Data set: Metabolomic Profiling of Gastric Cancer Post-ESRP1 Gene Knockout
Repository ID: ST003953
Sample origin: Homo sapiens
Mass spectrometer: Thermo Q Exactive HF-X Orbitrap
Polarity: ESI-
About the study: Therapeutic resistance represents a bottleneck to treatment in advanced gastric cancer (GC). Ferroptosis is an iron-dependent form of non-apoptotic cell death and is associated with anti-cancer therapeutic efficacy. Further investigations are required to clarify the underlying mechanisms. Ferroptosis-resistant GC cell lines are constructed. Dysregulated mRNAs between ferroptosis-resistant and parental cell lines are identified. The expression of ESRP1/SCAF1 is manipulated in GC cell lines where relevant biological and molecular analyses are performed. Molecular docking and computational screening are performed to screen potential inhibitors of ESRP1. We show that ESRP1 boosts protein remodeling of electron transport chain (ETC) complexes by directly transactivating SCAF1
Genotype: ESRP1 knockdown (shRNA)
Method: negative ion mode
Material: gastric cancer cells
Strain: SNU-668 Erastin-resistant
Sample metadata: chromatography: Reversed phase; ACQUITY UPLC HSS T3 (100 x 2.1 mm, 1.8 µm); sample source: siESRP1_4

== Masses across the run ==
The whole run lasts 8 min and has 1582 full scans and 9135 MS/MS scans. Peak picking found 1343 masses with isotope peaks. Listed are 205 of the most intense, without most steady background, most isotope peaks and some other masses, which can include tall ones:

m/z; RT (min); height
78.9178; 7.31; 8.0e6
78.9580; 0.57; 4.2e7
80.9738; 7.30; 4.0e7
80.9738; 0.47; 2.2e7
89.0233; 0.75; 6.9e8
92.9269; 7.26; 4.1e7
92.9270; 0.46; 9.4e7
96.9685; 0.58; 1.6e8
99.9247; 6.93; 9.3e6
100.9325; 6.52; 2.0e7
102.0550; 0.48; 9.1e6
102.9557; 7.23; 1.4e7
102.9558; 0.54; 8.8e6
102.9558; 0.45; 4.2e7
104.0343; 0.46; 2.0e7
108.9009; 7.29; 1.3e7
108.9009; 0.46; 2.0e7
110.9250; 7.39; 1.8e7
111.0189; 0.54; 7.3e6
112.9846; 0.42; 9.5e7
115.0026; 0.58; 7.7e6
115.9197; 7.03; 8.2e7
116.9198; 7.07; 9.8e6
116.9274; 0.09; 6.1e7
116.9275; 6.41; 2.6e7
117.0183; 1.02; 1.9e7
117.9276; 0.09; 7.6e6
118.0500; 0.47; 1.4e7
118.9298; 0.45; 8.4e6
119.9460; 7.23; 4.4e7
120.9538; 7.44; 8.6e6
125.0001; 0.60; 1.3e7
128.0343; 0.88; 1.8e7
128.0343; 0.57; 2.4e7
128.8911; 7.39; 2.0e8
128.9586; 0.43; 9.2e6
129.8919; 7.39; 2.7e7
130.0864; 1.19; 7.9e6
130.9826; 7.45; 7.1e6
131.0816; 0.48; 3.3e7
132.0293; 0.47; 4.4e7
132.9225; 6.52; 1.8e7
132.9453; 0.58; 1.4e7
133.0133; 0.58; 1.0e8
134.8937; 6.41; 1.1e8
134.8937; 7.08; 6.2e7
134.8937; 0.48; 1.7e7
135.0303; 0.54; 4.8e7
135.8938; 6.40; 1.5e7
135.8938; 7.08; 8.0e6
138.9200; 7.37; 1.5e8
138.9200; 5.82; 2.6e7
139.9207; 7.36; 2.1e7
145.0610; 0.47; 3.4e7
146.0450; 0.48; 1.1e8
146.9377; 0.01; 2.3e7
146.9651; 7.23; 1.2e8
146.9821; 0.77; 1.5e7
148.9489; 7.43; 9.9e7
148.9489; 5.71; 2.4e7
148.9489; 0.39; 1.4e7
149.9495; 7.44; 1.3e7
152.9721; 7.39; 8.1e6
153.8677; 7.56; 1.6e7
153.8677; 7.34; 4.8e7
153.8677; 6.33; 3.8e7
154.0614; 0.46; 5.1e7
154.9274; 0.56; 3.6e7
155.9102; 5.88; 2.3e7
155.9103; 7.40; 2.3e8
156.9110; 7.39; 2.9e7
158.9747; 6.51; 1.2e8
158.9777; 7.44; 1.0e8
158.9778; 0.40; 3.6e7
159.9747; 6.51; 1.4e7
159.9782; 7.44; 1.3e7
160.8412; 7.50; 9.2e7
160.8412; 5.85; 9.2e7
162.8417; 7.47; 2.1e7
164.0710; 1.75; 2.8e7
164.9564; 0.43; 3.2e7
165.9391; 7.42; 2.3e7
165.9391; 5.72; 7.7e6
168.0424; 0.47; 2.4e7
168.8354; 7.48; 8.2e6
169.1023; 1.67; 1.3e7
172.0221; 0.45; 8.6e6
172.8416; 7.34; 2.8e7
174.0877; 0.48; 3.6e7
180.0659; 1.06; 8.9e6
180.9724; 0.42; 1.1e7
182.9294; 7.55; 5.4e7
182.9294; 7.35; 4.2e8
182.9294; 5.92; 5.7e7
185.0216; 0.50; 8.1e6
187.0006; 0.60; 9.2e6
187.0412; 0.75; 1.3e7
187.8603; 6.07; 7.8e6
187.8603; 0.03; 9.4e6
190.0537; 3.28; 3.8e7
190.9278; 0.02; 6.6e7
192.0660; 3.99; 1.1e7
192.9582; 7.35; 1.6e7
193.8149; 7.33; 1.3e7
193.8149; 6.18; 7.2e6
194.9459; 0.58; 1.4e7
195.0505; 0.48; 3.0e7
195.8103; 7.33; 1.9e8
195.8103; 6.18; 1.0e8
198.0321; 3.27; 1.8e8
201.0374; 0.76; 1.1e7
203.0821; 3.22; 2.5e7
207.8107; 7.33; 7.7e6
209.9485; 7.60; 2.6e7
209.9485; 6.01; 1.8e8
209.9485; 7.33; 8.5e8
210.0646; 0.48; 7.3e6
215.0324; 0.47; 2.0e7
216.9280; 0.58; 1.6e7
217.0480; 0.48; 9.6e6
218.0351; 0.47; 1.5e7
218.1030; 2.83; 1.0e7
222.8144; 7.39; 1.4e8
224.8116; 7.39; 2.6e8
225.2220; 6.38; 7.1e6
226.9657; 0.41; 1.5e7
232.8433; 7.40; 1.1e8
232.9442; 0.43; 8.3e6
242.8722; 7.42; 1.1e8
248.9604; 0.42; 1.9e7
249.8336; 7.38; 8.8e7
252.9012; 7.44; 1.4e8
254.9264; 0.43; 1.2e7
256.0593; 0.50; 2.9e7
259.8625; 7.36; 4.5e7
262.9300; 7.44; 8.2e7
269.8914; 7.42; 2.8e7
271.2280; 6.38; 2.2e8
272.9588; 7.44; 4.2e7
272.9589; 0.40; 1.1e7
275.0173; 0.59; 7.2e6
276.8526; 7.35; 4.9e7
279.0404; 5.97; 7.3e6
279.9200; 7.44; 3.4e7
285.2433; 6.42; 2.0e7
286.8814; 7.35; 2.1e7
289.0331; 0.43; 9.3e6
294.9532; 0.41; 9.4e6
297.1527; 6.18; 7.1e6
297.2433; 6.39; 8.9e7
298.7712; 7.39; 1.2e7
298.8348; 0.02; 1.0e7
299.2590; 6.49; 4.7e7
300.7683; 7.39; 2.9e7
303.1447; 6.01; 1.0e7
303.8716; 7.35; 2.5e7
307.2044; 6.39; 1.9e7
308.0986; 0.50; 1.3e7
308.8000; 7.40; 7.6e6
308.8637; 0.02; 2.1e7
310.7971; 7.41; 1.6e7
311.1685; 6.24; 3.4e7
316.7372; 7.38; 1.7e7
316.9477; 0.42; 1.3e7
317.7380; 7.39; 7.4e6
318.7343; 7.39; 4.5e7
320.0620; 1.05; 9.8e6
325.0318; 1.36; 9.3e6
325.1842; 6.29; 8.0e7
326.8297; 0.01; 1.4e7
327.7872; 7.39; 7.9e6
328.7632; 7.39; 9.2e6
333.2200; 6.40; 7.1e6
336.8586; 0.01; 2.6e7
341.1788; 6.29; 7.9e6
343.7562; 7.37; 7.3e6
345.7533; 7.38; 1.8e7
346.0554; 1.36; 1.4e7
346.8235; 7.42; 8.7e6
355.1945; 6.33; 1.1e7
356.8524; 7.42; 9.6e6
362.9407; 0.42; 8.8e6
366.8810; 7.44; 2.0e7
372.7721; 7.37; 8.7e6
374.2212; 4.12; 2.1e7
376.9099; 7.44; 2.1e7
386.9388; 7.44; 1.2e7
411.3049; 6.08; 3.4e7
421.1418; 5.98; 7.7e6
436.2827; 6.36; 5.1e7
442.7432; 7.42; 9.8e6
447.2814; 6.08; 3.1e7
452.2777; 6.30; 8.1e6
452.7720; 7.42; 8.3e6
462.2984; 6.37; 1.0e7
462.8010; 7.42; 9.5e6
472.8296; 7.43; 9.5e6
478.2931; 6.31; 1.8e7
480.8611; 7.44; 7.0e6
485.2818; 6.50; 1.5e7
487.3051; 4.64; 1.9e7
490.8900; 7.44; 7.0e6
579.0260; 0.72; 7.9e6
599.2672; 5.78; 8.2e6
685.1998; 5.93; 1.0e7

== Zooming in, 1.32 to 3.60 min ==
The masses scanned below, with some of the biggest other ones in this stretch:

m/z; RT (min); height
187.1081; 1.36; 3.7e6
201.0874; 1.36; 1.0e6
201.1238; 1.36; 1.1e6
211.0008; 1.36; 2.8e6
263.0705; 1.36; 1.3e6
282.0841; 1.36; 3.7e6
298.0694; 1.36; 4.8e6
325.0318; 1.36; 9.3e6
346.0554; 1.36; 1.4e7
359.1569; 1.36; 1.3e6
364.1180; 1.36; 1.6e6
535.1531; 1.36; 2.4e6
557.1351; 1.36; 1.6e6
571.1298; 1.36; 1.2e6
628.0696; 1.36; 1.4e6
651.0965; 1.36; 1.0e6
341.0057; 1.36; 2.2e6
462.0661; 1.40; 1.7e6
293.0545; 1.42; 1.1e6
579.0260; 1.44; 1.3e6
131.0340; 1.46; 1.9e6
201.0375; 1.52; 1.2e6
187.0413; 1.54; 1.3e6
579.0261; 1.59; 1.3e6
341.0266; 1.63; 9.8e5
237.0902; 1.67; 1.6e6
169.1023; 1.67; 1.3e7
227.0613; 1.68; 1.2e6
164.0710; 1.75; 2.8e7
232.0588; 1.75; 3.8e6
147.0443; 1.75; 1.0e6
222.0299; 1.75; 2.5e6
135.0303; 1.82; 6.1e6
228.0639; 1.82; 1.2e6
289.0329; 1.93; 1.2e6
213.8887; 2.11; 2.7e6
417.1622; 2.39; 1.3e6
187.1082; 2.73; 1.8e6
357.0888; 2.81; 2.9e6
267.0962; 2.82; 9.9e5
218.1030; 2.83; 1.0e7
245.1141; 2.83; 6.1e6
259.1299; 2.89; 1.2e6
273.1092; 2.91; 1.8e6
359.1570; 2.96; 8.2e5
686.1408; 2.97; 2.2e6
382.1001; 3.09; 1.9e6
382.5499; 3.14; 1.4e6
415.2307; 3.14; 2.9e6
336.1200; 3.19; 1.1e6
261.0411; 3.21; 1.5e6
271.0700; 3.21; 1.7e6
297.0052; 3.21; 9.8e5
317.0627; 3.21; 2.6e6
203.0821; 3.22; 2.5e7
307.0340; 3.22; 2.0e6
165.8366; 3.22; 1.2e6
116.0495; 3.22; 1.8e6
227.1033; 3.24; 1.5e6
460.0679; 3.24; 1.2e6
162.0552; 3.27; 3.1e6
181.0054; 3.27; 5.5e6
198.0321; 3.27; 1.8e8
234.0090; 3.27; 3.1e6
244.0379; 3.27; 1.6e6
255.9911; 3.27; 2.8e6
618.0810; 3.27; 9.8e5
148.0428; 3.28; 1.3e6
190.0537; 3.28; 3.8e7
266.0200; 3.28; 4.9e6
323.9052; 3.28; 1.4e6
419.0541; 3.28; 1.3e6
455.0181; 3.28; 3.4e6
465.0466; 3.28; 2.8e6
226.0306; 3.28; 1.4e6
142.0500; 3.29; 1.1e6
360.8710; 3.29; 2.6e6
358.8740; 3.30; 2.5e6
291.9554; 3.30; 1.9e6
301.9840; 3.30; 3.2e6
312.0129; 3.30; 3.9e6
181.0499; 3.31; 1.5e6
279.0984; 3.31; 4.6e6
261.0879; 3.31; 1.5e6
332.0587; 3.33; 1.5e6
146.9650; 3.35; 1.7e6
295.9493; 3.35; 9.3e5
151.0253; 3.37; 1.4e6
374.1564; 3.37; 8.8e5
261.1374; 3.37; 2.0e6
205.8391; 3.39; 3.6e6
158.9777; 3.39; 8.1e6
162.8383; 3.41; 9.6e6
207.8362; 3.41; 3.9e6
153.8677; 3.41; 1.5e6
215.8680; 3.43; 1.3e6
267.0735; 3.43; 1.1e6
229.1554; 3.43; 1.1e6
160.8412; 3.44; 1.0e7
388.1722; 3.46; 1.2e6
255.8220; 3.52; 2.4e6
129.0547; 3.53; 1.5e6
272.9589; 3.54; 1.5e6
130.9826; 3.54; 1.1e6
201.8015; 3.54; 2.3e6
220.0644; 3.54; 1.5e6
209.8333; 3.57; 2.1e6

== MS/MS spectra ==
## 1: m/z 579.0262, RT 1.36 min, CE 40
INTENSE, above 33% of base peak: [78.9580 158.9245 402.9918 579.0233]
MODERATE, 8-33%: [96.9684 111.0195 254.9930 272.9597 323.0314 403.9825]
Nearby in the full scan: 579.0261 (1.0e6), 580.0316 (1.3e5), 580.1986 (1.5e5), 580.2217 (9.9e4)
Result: Level 2: Uridine 5'-diphosphoglucuronic acid | C15H22N2O18P2 | [M-H]- | O=C(O)C1OC(OP(=O)(O)OP(=O)(O)OCC2OC(n3ccc(O)nc3=O)C(O)C2O)C(O)C(O)C1O Regioisomers cannot be ruled out by MS2. Belongs to Nucleosides, nucleotides, and analogues > Pyrimidine nucleotides.
Peak formulas, by exact mass:
579.0233: C15H21N2O18P2- precursor
402.9918: C9H13N2O12P2-
323.0314: C14H12O7P-
111.0195: C4H3N2O2-
96.9684: H2O4P-
78.9580: O3P-

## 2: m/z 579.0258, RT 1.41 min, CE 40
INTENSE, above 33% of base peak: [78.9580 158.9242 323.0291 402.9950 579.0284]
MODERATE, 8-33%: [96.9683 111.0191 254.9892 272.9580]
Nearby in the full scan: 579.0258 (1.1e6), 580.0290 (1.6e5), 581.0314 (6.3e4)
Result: Putatively Uridine 5'-diphosphoglucuronic acid (C15H22N2O18P2, [M-H]-): O=C(O)C1OC(OP(=O)(O)OP(=O)(O)OCC2OC(n3ccc(O)nc3=O)C(O)C2O)C(O)C(O)C1O Stereochemistry is not determined. Belongs to Nucleosides, nucleotides, and analogues > Pyrimidine nucleotides.
Peak formulas, by exact mass:
579.0284: C15H21N2O18P2- precursor
402.9950: C14H13O10P2-
323.0291: C7H17O10P2-
254.9892: C6H8O9P-
111.0191: C4H3N2O2-
96.9683: H2O4P-
78.9580: O3P-

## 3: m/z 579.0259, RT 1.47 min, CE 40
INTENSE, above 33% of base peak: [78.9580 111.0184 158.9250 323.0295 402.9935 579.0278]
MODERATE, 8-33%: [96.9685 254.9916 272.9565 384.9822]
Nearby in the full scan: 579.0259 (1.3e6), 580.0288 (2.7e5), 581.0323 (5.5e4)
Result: [M-H]-, C15H22N2O18P2, O=C(O)C1OC(OP(=O)(O)OP(=O)(O)OCC2OC(n3ccc(O)nc3=O)C(O)C2O)C(O)C(O)C1O, Uridine 5'-diphosphoglucuronic acid [level 2] Isomers are not excluded. (Pyrimidine nucleotides).
Peak formulas, by exact mass:
579.0278: C15H21N2O18P2- precursor
402.9935: C9H13N2O12P2-
323.0295: C14H12O7P-
111.0184: C4H3N2O2-
96.9685: H2O4P-
78.9580: O3P-

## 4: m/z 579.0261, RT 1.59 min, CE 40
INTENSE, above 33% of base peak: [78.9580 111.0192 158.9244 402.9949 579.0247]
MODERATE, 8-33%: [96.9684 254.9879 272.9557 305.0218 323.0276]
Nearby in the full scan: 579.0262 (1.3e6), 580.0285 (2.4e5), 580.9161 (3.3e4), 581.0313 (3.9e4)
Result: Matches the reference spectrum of Uridine 5'-diphosphoglucuronic acid. Formula C15H22N2O18P2, ion [M-H]-, structure O=C(O)C1OC(OP(=O)(O)OP(=O)(O)OCC2OC(n3ccc(O)nc3=O)C(O)C2O)C(O)C(O)C1O. Regioisomers cannot be ruled out by MS2. Belongs to Pyrimidine nucleotides.
Peak formulas, by exact mass:
579.0247: C15H21N2O18P2- precursor
402.9949: C14H13O10P2-
111.0192: C4H3N2O2-
96.9684: H2O4P-
78.9580: O3P-

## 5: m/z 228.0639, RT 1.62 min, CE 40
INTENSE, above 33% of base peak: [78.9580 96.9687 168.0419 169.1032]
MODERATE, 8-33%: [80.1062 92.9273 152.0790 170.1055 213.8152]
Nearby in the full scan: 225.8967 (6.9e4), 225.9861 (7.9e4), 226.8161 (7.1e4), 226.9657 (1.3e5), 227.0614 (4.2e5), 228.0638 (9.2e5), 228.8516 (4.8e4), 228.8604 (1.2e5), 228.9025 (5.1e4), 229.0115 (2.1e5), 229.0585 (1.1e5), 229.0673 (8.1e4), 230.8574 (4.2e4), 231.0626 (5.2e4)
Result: Composition C6H15NO6P-; not identified further. Confidence 0.98. Class: Organic phosphoric acids and derivatives.
Peak formulas, by exact mass:
168.0419: C4H11NO4P- (loss of C2H4O2)
96.9687: H2O4P-
78.9580: O3P-

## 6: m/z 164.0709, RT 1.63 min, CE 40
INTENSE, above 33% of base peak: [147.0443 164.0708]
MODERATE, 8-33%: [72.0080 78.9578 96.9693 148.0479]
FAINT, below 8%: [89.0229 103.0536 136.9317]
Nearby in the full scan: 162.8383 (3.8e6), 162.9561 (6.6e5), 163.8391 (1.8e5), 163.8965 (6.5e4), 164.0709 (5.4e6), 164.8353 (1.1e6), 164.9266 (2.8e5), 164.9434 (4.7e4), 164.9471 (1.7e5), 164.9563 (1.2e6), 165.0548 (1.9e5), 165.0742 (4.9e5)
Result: [M-H]- of Phenylalanine (C9H11NO2); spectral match. NC(Cc1ccccc1)C(=O)O. Compound class: Carboxylic acids and derivatives.
Peak formulas, by exact mass:
164.0708: C9H10NO2- precursor
147.0443: C9H7O2- (loss of NH3)
72.0080: C2H2NO2- (loss of C7H8)

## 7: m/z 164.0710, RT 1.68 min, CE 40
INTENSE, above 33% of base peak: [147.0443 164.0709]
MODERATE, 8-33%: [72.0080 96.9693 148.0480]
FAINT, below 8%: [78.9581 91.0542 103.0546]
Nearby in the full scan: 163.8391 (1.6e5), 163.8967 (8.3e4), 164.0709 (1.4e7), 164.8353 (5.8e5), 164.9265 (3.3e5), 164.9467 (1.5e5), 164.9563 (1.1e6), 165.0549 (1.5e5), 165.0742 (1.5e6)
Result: [M-H]- of Phenylalanine (C9H11NO2); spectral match. NC(Cc1ccccc1)C(=O)O. Class: Carboxylic acids and derivatives.
Peak formulas, by exact mass:
164.0709: C9H10NO2- precursor
147.0443: C9H7O2- (loss of NH3)
91.0542: C7H7- (*Cc1ccccc1)
72.0080: C2H2NO2- (loss of C7H8)

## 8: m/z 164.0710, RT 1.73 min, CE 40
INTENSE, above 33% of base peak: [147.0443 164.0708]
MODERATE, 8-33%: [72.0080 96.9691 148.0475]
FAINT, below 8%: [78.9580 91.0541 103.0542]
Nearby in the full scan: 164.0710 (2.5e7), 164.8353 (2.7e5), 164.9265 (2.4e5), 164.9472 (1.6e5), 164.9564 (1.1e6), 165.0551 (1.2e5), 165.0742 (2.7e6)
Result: Putatively Phenylalanine (C9H11NO2, [M-H]-): NC(Cc1ccccc1)C(=O)O. Belongs to Organic acids and derivatives > Carboxylic acids and derivatives.
Peak formulas, by exact mass:
164.0708: C9H10NO2- precursor
147.0443: C9H7O2- (loss of NH3)
91.0541: C7H7- (*Cc1ccccc1)
72.0080: C2H2NO2- (loss of C7H8)

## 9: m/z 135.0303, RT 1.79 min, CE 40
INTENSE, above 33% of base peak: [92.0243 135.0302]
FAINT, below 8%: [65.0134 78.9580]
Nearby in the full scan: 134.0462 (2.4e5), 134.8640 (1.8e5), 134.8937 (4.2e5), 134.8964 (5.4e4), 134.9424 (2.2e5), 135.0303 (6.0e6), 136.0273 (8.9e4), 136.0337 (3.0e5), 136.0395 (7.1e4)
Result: Composition C5H3N4O-; not identified further. Confidence 1.00. Class: Imidazopyrimidines.
Peak formulas, by exact mass:
135.0302: C5H3N4O- precursor
92.0243: C4H2N3- (loss of HNCO)
65.0134: C3HN2- (loss of C2H2N2O)

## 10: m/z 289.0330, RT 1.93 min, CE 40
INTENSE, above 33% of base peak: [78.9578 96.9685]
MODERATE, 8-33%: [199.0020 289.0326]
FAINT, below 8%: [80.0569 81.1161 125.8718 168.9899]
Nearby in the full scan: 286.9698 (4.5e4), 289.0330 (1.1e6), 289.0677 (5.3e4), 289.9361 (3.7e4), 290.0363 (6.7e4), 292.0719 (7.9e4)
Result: Likely formula C7H15O10P ([M-H]-, ion C7H14O10P-). Confidence 0.96. Class: Organooxygen compounds.
Possible structures for C7H15O10P [M-H]- (probability):
36% O=C(C(O)C(O)CO)C(O)C(O)COP(=O)(O)O
4% O=P(O)(O)OCC1OC(O)(CO)C(O)C(O)C1O
60% none of these
Peak formulas, by exact mass:
289.0326: C7H14O10P- precursor
168.9899: C3H6O6P-
96.9685: H2O4P-
78.9578: O3P-

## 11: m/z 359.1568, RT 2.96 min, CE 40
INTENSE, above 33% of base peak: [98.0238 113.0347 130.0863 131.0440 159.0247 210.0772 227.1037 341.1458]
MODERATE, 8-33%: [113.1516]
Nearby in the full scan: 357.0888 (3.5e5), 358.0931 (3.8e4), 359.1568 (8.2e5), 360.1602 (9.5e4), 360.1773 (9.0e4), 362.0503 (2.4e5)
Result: Likely formula C14H24N4O7 ([M-H]-, ion C14H23N4O7-).

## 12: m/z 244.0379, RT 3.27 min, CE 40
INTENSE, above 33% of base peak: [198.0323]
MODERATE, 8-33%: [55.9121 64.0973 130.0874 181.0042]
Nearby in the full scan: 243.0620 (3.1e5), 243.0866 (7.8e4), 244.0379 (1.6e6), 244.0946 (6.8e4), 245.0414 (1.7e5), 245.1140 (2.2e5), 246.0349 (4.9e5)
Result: Composition C10H11ClNO4-; not identified further. Confidence 0.96. Class: Carboxylic acids and derivatives.
Peak formulas, by exact mass:
198.0323: C9H9ClNO2- (loss of CH2O2)
181.0042: C9H6ClO2- (loss of CH5NO2)

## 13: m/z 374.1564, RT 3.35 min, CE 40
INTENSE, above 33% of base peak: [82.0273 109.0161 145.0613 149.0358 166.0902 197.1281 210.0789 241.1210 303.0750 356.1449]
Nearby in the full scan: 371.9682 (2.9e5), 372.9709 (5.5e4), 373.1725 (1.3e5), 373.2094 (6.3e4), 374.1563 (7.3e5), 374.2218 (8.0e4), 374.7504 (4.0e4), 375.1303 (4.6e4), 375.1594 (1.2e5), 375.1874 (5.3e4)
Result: Composition C15H24N3O8-; not identified further. Confidence 0.99.
Peak formulas, by exact mass:
356.1449: C15H22N3O7- (loss of H2O)
241.1210: C14H15N3O-•
210.0789: C13H10N2O-•
197.1281: C10H17N2O2-
145.0613: C5H9N2O3-
109.0161: C5H3NO2-•

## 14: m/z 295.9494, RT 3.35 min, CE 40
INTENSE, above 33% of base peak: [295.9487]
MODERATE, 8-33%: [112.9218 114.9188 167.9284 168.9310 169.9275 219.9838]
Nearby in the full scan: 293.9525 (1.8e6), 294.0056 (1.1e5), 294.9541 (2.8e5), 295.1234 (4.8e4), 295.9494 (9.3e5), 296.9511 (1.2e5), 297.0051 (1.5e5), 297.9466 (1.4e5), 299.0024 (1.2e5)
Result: Likely inorganic or metal-containing ion. Confidence 0.65.

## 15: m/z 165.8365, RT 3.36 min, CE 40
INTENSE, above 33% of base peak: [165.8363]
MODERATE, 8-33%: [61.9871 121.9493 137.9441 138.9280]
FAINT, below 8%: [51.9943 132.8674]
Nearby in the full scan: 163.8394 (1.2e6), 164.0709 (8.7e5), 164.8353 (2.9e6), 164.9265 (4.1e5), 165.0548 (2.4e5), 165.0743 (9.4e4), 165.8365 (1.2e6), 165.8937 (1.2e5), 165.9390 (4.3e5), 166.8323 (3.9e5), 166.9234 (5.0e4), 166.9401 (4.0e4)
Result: Likely inorganic or metal-containing ion. Confidence 0.80.

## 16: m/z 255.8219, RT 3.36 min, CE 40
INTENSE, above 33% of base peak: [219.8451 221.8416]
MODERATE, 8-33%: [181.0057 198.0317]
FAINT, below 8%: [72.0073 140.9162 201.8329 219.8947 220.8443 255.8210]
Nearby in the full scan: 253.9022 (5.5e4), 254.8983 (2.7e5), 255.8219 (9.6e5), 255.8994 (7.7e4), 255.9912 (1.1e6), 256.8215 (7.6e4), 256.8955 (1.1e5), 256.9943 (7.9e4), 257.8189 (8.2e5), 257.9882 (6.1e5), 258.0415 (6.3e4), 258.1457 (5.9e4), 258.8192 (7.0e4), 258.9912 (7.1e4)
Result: Likely inorganic or metal-containing ion. Confidence 0.80. The spectrum may be mixed.

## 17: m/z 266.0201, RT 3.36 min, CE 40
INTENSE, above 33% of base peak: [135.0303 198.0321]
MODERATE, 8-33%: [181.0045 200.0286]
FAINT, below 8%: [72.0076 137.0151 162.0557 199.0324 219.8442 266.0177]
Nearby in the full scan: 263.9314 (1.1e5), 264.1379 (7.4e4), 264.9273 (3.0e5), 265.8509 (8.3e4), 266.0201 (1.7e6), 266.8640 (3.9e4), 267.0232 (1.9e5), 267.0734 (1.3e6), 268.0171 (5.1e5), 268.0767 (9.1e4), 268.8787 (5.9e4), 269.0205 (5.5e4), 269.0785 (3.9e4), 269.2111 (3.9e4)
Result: Elutes with scan 12, and together they fit one molecule, C9H10ClNO2, as [M+HCOO]- there and [M-H+HCOONa]- here. So this ion is probably C10H10ClNNaO4-.

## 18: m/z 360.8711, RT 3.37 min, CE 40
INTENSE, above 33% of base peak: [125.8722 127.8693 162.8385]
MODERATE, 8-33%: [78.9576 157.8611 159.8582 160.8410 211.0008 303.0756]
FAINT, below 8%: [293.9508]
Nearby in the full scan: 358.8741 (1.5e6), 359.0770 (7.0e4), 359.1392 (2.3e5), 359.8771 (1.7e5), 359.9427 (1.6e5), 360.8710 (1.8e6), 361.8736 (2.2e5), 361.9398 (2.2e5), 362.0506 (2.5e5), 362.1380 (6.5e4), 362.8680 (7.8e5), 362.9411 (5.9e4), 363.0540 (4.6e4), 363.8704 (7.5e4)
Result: Likely inorganic or metal-containing ion. Confidence 0.80.

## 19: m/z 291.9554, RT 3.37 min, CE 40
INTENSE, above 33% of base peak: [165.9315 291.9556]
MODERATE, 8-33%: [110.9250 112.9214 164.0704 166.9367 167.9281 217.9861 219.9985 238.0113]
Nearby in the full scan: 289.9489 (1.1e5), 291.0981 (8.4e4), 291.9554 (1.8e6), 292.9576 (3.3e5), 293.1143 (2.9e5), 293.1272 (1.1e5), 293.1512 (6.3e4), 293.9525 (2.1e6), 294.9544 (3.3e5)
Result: Likely inorganic or metal-containing ion. Confidence 0.80.

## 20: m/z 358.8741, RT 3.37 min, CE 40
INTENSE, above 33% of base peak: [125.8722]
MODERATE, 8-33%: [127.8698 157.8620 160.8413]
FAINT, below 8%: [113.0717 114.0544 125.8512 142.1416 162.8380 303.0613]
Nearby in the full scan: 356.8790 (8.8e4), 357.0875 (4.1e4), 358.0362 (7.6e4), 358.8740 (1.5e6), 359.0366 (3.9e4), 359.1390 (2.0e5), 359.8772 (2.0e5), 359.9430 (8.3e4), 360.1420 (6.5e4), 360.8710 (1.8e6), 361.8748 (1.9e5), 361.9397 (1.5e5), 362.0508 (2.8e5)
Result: Likely inorganic or metal-containing ion. Confidence 0.80.

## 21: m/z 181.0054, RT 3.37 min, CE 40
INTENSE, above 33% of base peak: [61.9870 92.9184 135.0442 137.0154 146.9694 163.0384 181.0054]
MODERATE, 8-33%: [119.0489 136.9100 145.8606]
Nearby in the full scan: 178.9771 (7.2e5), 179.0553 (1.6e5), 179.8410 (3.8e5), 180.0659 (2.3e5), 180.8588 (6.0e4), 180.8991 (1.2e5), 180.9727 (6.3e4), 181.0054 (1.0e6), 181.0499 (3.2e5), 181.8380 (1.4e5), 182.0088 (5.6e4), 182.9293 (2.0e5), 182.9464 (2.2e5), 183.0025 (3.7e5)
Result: Ion formula probably C9H6ClO2-. May be an in-source fragment. Some main peaks are unassigned, so the spectrum may be mixed.

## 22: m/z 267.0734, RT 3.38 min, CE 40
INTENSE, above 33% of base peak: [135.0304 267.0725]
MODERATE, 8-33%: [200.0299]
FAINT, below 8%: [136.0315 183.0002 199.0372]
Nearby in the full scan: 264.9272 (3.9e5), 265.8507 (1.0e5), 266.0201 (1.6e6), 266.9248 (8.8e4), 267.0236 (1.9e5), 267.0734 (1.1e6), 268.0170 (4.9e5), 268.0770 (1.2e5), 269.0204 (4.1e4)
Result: [M-H]- of C10H12N4O5, probably Inosine, O=c1nc[nH]c2c1ncn2C1OC(CO)C(O)C1O. Confidence 0.74. Class: Purine nucleosides.
Possible structures for C10H12N4O5 [M-H]- (probability):
74% Inosine, O=c1nc[nH]c2c1ncn2C1OC(CO)C(O)C1O
6% Allopurinol riboside, OCC1OC(n2ncc3c(O)ncnc32)C(O)C1O
4% 2-(hydroxymethyl)-5-(7H-purin-6-yloxy)oxolane-3,4-diol, OCC1OC(Oc2ncnc3nc[nH]c23)C(O)C1O
3% 2-(hydroxymethyl)-5-(2-hydroxypurin-9-yl)oxolane-3,4-diol, O=c1nc2c(c[nH]1)ncn2C1OC(CO)C(O)C1O
13% none of these
Peak formulas, by exact mass:
267.0725: C10H11N4O5- precursor
200.0299: C6H6N3O5- (loss of C4H5N)
135.0304: C5H3N4O- (*n1cnc2c(=O)nc[nH]c21)

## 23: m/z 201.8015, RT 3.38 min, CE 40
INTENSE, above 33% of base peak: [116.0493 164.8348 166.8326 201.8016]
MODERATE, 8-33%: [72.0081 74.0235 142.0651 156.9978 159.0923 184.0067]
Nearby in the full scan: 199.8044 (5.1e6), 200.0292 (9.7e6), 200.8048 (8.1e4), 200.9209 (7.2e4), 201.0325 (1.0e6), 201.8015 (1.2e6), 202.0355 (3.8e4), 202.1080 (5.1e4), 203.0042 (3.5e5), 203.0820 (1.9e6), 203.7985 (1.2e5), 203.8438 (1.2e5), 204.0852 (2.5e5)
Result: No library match. No confident formula.

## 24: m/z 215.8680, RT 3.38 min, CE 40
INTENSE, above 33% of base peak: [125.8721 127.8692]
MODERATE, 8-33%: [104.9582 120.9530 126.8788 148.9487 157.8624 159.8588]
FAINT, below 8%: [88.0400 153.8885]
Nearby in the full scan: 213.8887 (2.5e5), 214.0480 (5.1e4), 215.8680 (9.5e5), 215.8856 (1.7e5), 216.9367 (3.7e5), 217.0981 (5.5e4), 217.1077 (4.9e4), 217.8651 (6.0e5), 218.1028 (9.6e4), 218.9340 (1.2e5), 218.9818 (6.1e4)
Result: Likely inorganic or metal-containing ion. Confidence 0.80.

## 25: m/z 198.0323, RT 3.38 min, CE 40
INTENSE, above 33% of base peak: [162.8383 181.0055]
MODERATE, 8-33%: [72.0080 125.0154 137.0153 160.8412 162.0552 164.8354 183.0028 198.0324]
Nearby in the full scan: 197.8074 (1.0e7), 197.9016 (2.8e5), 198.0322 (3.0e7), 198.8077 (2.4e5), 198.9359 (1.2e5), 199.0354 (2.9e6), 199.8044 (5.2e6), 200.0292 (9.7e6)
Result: Appears at about the same time as scan 12, and the two masses fit one molecule, C9H10ClNO2, as [M+HCOO]- there and [M-H]- here. So this ion is probably C9H9ClNO2-.

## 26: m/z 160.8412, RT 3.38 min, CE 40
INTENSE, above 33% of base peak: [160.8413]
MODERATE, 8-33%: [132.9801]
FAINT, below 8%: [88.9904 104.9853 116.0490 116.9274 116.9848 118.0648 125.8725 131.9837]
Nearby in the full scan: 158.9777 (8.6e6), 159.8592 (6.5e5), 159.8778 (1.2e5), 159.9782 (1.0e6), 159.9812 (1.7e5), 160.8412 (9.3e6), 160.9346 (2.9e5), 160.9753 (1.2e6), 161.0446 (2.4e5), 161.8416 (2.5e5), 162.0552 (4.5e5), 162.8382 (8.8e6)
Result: Likely inorganic or metal-containing ion. Confidence 0.80.

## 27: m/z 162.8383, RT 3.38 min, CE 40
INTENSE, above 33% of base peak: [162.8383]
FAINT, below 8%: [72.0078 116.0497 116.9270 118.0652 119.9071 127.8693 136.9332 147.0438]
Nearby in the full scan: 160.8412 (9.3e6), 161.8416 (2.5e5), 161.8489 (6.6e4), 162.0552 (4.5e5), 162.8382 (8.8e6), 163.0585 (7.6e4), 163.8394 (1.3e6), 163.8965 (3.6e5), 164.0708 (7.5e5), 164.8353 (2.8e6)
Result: Likely inorganic or metal-containing ion. Confidence 0.80.

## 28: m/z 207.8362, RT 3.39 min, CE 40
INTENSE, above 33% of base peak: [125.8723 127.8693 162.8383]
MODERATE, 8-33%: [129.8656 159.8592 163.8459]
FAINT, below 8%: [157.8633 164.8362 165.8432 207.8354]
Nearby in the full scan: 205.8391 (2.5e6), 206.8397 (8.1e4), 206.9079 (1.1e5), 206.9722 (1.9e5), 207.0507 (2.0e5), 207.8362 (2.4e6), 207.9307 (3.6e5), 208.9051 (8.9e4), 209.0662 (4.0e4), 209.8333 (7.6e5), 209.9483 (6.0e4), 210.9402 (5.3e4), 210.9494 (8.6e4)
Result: Likely inorganic or metal-containing ion. Confidence 0.80.

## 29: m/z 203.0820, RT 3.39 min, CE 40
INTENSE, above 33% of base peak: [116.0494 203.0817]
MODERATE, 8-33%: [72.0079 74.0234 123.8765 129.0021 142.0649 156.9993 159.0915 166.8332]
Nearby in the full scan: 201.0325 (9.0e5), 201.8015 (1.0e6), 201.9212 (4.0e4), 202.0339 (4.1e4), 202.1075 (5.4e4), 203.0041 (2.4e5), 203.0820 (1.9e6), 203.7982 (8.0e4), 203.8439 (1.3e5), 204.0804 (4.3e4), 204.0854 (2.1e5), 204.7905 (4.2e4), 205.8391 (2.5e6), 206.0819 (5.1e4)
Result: [M-H]- of C11H12N2O2, probably Tryptophan, NC(Cc1c[nH]c2ccccc12)C(=O)O. Confidence 0.77. Class: Indoles and derivatives. This scan alone may not settle the call.
Possible structures for C11H12N2O2 [M-H]- (probability):
77% Tryptophan, NC(Cc1c[nH]c2ccccc12)C(=O)O
23% none of these
Peak formulas, by exact mass:
203.0817: C11H11N2O2- precursor
159.0915: C10H11N2- (loss of CO2)
142.0649: C10H8N- (loss of CH3NO2)
116.0494: C8H6N- (*c1c[nH]c2ccccc12)
74.0234: C2H4NO2- glycinate
72.0079: C2H2NO2-

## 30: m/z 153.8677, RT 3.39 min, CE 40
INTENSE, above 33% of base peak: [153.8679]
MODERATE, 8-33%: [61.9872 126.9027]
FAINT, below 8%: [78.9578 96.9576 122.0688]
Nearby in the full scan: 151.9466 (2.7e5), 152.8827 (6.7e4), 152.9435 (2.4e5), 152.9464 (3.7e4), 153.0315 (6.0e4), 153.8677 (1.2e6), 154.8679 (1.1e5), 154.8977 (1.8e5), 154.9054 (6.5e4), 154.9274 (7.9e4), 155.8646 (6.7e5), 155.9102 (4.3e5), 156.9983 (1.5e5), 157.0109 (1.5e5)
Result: Likely inorganic or metal-containing ion. Confidence 0.80.

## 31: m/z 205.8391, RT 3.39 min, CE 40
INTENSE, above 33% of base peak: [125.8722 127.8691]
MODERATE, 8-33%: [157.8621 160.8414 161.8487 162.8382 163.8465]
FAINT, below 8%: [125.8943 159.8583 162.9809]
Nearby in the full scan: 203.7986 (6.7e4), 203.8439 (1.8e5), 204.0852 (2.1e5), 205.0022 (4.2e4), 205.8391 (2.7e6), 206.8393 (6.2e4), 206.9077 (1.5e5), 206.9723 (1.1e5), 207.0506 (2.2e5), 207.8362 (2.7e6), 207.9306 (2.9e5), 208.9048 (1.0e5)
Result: Likely inorganic or metal-containing ion. Confidence 0.80.

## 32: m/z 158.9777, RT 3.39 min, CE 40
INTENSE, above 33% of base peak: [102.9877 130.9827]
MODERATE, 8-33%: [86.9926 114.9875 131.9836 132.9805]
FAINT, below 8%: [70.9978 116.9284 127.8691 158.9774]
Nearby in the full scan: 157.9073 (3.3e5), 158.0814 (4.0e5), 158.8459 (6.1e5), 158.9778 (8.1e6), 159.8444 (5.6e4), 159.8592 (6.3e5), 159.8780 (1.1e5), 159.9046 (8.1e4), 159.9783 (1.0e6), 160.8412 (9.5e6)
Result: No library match. No confident formula. Precursor loses CO to 130.9827, CO2 to 114.9875.

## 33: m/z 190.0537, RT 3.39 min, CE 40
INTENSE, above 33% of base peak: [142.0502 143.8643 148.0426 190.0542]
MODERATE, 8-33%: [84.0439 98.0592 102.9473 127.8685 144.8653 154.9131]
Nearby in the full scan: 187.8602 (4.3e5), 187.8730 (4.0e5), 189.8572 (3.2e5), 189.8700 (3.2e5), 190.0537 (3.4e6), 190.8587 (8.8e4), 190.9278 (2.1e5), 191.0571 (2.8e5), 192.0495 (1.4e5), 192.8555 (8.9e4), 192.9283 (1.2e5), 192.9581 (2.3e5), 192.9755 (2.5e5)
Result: [M-H]- of C7H13NO3S, probably N-acetyl-dl-methionine, CSCCC(NC(C)=O)C(=O)O. Confidence 0.85. Class: Carboxylic acids and derivatives.
Possible structures for C7H13NO3S [M-H]- (probability):
85% N-acetyl-dl-methionine, CSCCC(NC(C)=O)C(=O)O
15% none of these
Peak formulas, by exact mass:
190.0542: C7H12NO3S- precursor
148.0426: C5H10NO2S- (loss of C2H2O)
142.0502: C6H8NO3- (loss of CH4S)

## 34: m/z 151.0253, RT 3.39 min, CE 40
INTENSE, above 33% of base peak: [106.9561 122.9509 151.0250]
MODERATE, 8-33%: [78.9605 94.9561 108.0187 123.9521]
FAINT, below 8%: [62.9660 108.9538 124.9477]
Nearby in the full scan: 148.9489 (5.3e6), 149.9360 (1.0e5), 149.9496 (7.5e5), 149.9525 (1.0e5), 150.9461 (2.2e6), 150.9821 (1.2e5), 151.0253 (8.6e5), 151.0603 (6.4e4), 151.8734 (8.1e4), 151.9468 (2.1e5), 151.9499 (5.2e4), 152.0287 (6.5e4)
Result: Likely inorganic or metal-containing ion. Confidence 0.80. The spectrum may be mixed.

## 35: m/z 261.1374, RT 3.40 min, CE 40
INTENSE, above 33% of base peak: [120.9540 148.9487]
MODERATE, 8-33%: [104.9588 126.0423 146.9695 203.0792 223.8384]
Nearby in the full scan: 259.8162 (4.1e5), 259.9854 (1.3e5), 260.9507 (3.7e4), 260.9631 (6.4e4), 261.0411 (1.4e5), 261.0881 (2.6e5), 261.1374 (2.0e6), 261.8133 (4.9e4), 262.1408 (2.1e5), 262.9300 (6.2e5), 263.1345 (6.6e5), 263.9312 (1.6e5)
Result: Likely inorganic or metal-containing ion. Confidence 0.80.

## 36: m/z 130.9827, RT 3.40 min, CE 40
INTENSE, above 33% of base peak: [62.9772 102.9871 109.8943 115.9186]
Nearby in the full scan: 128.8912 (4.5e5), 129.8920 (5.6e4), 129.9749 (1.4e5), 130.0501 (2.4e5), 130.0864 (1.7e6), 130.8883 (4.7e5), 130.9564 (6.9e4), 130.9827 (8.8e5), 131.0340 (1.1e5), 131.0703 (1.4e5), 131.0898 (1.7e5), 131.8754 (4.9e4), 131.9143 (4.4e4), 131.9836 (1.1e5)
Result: Likely inorganic or metal-containing ion. Confidence 0.65. The spectrum may be mixed.

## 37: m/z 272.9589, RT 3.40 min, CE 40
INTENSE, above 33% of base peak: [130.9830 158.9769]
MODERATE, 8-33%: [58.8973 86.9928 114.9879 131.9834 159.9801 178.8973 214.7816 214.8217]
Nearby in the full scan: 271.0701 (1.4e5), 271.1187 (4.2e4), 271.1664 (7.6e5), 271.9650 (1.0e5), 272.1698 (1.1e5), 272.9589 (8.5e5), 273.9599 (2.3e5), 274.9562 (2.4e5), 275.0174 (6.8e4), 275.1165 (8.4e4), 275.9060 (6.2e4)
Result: Likely inorganic or metal-containing ion. Confidence 0.80.

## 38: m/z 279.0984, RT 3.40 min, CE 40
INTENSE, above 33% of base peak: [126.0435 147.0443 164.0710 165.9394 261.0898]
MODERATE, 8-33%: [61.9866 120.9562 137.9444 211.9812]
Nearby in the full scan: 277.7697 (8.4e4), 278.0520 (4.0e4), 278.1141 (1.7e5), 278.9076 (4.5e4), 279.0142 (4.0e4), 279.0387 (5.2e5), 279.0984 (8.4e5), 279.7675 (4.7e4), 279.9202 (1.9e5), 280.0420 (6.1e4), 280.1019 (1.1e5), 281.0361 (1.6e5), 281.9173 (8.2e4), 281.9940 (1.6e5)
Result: Composition C13H15N2O5-; not identified further. Some main peaks are unassigned, so the spectrum may be mixed.

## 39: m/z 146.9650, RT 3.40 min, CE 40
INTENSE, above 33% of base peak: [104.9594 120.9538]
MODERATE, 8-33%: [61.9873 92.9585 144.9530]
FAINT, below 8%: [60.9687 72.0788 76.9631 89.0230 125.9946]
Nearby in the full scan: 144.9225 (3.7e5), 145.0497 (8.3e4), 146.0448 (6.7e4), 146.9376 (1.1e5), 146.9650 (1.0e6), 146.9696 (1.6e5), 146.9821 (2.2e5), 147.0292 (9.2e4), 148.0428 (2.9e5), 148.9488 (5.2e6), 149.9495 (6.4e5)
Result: Likely inorganic or metal-containing ion. Confidence 0.80.

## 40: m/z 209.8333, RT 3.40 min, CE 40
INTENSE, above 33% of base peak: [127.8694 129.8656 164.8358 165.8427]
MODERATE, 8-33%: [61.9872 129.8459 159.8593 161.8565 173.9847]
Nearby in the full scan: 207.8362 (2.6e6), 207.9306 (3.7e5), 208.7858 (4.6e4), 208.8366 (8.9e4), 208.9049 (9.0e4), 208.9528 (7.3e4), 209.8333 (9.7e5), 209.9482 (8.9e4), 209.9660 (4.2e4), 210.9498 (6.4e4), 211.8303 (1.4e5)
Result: Likely inorganic or metal-containing ion. Confidence 0.80.

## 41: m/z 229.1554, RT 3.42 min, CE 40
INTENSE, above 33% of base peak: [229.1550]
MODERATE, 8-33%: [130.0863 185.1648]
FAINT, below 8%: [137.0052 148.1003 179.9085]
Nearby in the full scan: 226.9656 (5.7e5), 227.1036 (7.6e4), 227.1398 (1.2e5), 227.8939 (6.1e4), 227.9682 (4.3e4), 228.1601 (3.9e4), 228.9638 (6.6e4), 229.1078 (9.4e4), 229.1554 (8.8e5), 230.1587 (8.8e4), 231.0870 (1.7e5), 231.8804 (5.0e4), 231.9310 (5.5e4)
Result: Likely formula C11H22N2O3 ([M-H]-, ion C11H21N2O3-). Confidence 0.91. Class: Carboxylic acids and derivatives.
Possible structures for C11H22N2O3 [M-H]- (probability):
35% Valylleucine, CC(C)CC(NC(=O)C(N)C(C)C)C(=O)O
21% 2-(5-aminopentanoylamino)-4-methylpentanoic acid, CC(C)CC(NC(=O)CCCCN)C(=O)O
44% none of these
Peak formulas, by exact mass:
229.1550: C11H21N2O3- precursor
185.1648: C10H21N2O- (loss of CO2)
148.1003: C9H12N2-•
130.0863: C6H12NO2- (loss of C5H9NO)

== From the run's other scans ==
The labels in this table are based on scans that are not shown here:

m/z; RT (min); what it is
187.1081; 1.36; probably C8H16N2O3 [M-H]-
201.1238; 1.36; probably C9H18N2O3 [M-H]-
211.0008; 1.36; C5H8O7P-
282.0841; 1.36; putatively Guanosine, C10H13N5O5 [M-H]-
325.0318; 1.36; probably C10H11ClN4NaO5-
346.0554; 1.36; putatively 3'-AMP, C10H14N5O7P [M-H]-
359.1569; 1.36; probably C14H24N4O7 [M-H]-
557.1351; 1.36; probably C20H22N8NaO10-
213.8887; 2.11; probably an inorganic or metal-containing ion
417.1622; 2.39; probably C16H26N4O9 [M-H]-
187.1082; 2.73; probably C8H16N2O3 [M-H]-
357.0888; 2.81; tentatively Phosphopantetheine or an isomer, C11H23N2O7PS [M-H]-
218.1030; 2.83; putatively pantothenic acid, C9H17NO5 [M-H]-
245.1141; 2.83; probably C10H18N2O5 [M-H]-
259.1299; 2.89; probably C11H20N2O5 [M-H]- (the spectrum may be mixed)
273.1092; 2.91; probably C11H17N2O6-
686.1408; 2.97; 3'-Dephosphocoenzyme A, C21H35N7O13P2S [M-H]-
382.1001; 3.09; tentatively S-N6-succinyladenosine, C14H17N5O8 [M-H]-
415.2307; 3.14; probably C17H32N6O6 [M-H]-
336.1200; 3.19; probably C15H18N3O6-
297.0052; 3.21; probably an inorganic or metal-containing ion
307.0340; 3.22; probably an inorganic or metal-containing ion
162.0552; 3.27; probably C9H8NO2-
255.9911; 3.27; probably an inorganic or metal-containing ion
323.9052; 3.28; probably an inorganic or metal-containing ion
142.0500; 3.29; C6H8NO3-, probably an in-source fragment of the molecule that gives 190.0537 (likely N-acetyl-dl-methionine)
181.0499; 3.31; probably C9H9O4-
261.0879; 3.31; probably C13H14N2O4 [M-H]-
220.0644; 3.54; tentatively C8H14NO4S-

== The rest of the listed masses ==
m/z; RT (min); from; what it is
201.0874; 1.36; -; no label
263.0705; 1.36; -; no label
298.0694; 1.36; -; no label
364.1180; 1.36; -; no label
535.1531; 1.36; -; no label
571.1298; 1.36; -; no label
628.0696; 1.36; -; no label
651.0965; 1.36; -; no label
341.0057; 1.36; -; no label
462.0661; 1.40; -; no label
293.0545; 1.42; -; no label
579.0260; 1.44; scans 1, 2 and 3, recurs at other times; putatively Uridine 5'-diphosphoglucuronic acid or an isomer, C15H22N2O18P2 [M-H]- (perhaps background, or a peak's tail)
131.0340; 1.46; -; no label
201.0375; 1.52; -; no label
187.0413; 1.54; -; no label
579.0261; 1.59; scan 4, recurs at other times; putatively Uridine 5'-diphosphoglucuronic acid or an isomer, C15H22N2O18P2 [M-H]- (perhaps background, or a peak's tail)
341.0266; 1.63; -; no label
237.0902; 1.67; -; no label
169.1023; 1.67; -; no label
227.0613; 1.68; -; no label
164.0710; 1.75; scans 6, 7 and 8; putatively Phenylalanine, C9H11NO2 [M-H]-
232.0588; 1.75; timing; probably [M-H+HCOONa]- of the molecule that gives 164.0710 (putatively Phenylalanine)
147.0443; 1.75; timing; probably an in-source fragment of the molecule that gives 164.0710 (putatively Phenylalanine)
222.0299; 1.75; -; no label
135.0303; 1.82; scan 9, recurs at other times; C5H3N4O- (perhaps background, or a peak's tail)
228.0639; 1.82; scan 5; C6H15NO6P-
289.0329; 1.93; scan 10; probably C7H15O10P [M-H]-
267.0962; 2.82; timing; probably [M+Na-2H]- of the molecule that gives 245.1141 (C10H18N2O5)
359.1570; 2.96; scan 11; probably C14H24N4O7 [M-H]-
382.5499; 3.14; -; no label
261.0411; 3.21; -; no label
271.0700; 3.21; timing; probably [M-H+HCOONa]- of the molecule that gives 203.0821 (likely Tryptophan)
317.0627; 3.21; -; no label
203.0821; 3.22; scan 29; likely Tryptophan, C11H12N2O2 [M-H]-
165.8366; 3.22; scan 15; probably an inorganic or metal-containing ion
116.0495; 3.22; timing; probably an in-source fragment of the molecule that gives 203.0821 (likely Tryptophan)
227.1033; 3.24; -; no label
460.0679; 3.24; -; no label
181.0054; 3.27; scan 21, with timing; C9H6ClO2-, probably an in-source fragment of the molecule that gives 198.0321 (tentatively C9H10ClNO2)
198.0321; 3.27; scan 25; tentatively C9H9ClNO2-, which with 244.0379, 234.0090, 266.0200, 419.0541 and 181.0054 fits [M-H]- of C9H10ClNO2
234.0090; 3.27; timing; probably [M+Cl]- of the molecule that gives 198.0321 (tentatively C9H10ClNO2)
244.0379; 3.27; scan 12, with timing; probably [M+HCOO]- of the molecule that gives 198.0321 (tentatively C9H10ClNO2)
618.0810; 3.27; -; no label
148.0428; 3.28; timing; probably an in-source fragment of the molecule that gives 190.0537 (likely N-acetyl-dl-methionine)
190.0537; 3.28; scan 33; likely N-acetyl-dl-methionine, C7H13NO3S [M-H]-
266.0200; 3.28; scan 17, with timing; probably [M-H+HCOONa]- of the molecule that gives 198.0321 (tentatively C9H10ClNO2)
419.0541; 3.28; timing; probably [2M+Na-2H]- of the molecule that gives 198.0321 (tentatively C9H10ClNO2)
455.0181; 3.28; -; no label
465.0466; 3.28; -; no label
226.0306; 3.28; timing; probably [M+Cl]- of the molecule that gives 190.0537 (likely N-acetyl-dl-methionine)
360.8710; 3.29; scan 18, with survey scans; probably an isotope peak of 358.8740
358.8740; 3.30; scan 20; probably an inorganic or metal-containing ion
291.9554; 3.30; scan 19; probably an inorganic or metal-containing ion
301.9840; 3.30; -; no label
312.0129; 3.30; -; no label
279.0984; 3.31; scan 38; probably C13H15N2O5- (the spectrum may be mixed)
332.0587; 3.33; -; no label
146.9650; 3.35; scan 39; probably an inorganic or metal-containing ion
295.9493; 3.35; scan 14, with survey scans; probably an isotope peak of 293.9525
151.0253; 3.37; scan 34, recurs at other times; probably an inorganic or metal-containing ion (perhaps background, or a peak's tail)
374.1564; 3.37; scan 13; C15H24N3O8-
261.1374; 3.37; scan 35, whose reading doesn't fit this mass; no label
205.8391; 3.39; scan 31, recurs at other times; probably an inorganic or metal-containing ion (perhaps background, or a peak's tail)
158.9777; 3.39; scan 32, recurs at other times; no label (perhaps background, or a peak's tail)
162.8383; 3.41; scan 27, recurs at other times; probably an inorganic or metal-containing ion (perhaps background, or a peak's tail)
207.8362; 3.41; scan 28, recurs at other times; probably an inorganic or metal-containing ion (perhaps background, or a peak's tail)
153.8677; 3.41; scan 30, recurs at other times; probably an inorganic or metal-containing ion (perhaps background, or a peak's tail)
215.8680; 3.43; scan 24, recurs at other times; probably an inorganic or metal-containing ion (perhaps background, or a peak's tail)
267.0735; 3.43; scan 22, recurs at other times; likely Inosine, C10H12N4O5 [M-H]- (perhaps background, or a peak's tail)
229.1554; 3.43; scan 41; probably C11H22N2O3 [M-H]-
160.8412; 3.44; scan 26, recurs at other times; probably an inorganic or metal-containing ion (perhaps background, or a peak's tail)
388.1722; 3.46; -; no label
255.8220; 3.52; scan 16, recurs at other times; probably an inorganic or metal-containing ion (perhaps background, or a peak's tail)
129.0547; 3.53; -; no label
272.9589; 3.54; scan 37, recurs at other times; probably an inorganic or metal-containing ion (perhaps background, or a peak's tail)
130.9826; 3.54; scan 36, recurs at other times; probably an inorganic or metal-containing ion (perhaps background, or a peak's tail)
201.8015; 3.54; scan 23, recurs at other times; no label (perhaps background, or a peak's tail)
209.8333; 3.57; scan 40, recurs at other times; probably an inorganic or metal-containing ion (perhaps background, or a peak's tail)

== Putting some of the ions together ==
- At 1.75 min, 3 masses probably come from one molecule, putatively Phenylalanine (C9H11NO2): 164.0710 [M-H]-, 232.0588 [M-H+HCOONa]- and 147.0443 fragment.
- At 2.83 min, 2 masses probably come from one molecule, C10H18N2O5: 245.1141 [M-H]- and 267.0962 [M+Na-2H]-.
- At 3.22 min, 3 masses probably come from one molecule, likely Tryptophan (C11H12N2O2): 203.0821 [M-H]-, 271.0700 [M-H+HCOONa]- and 116.0495 fragment.
- At 3.27 min, 6 masses probably come from one molecule, C9H10ClNO2: 198.0321 [M-H]-, 244.0379 [M+HCOO]-, 234.0090 [M+Cl]-, 266.0200 [M-H+HCOONa]-, 419.0541 [2M+Na-2H]- and 181.0054 fragment.
- At 3.28 min, 4 masses probably come from one molecule, likely N-acetyl-dl-methionine (C7H13NO3S): 190.0537 [M-H]-, 226.0306 [M+Cl]-, 142.0500 fragment and 148.0428 fragment.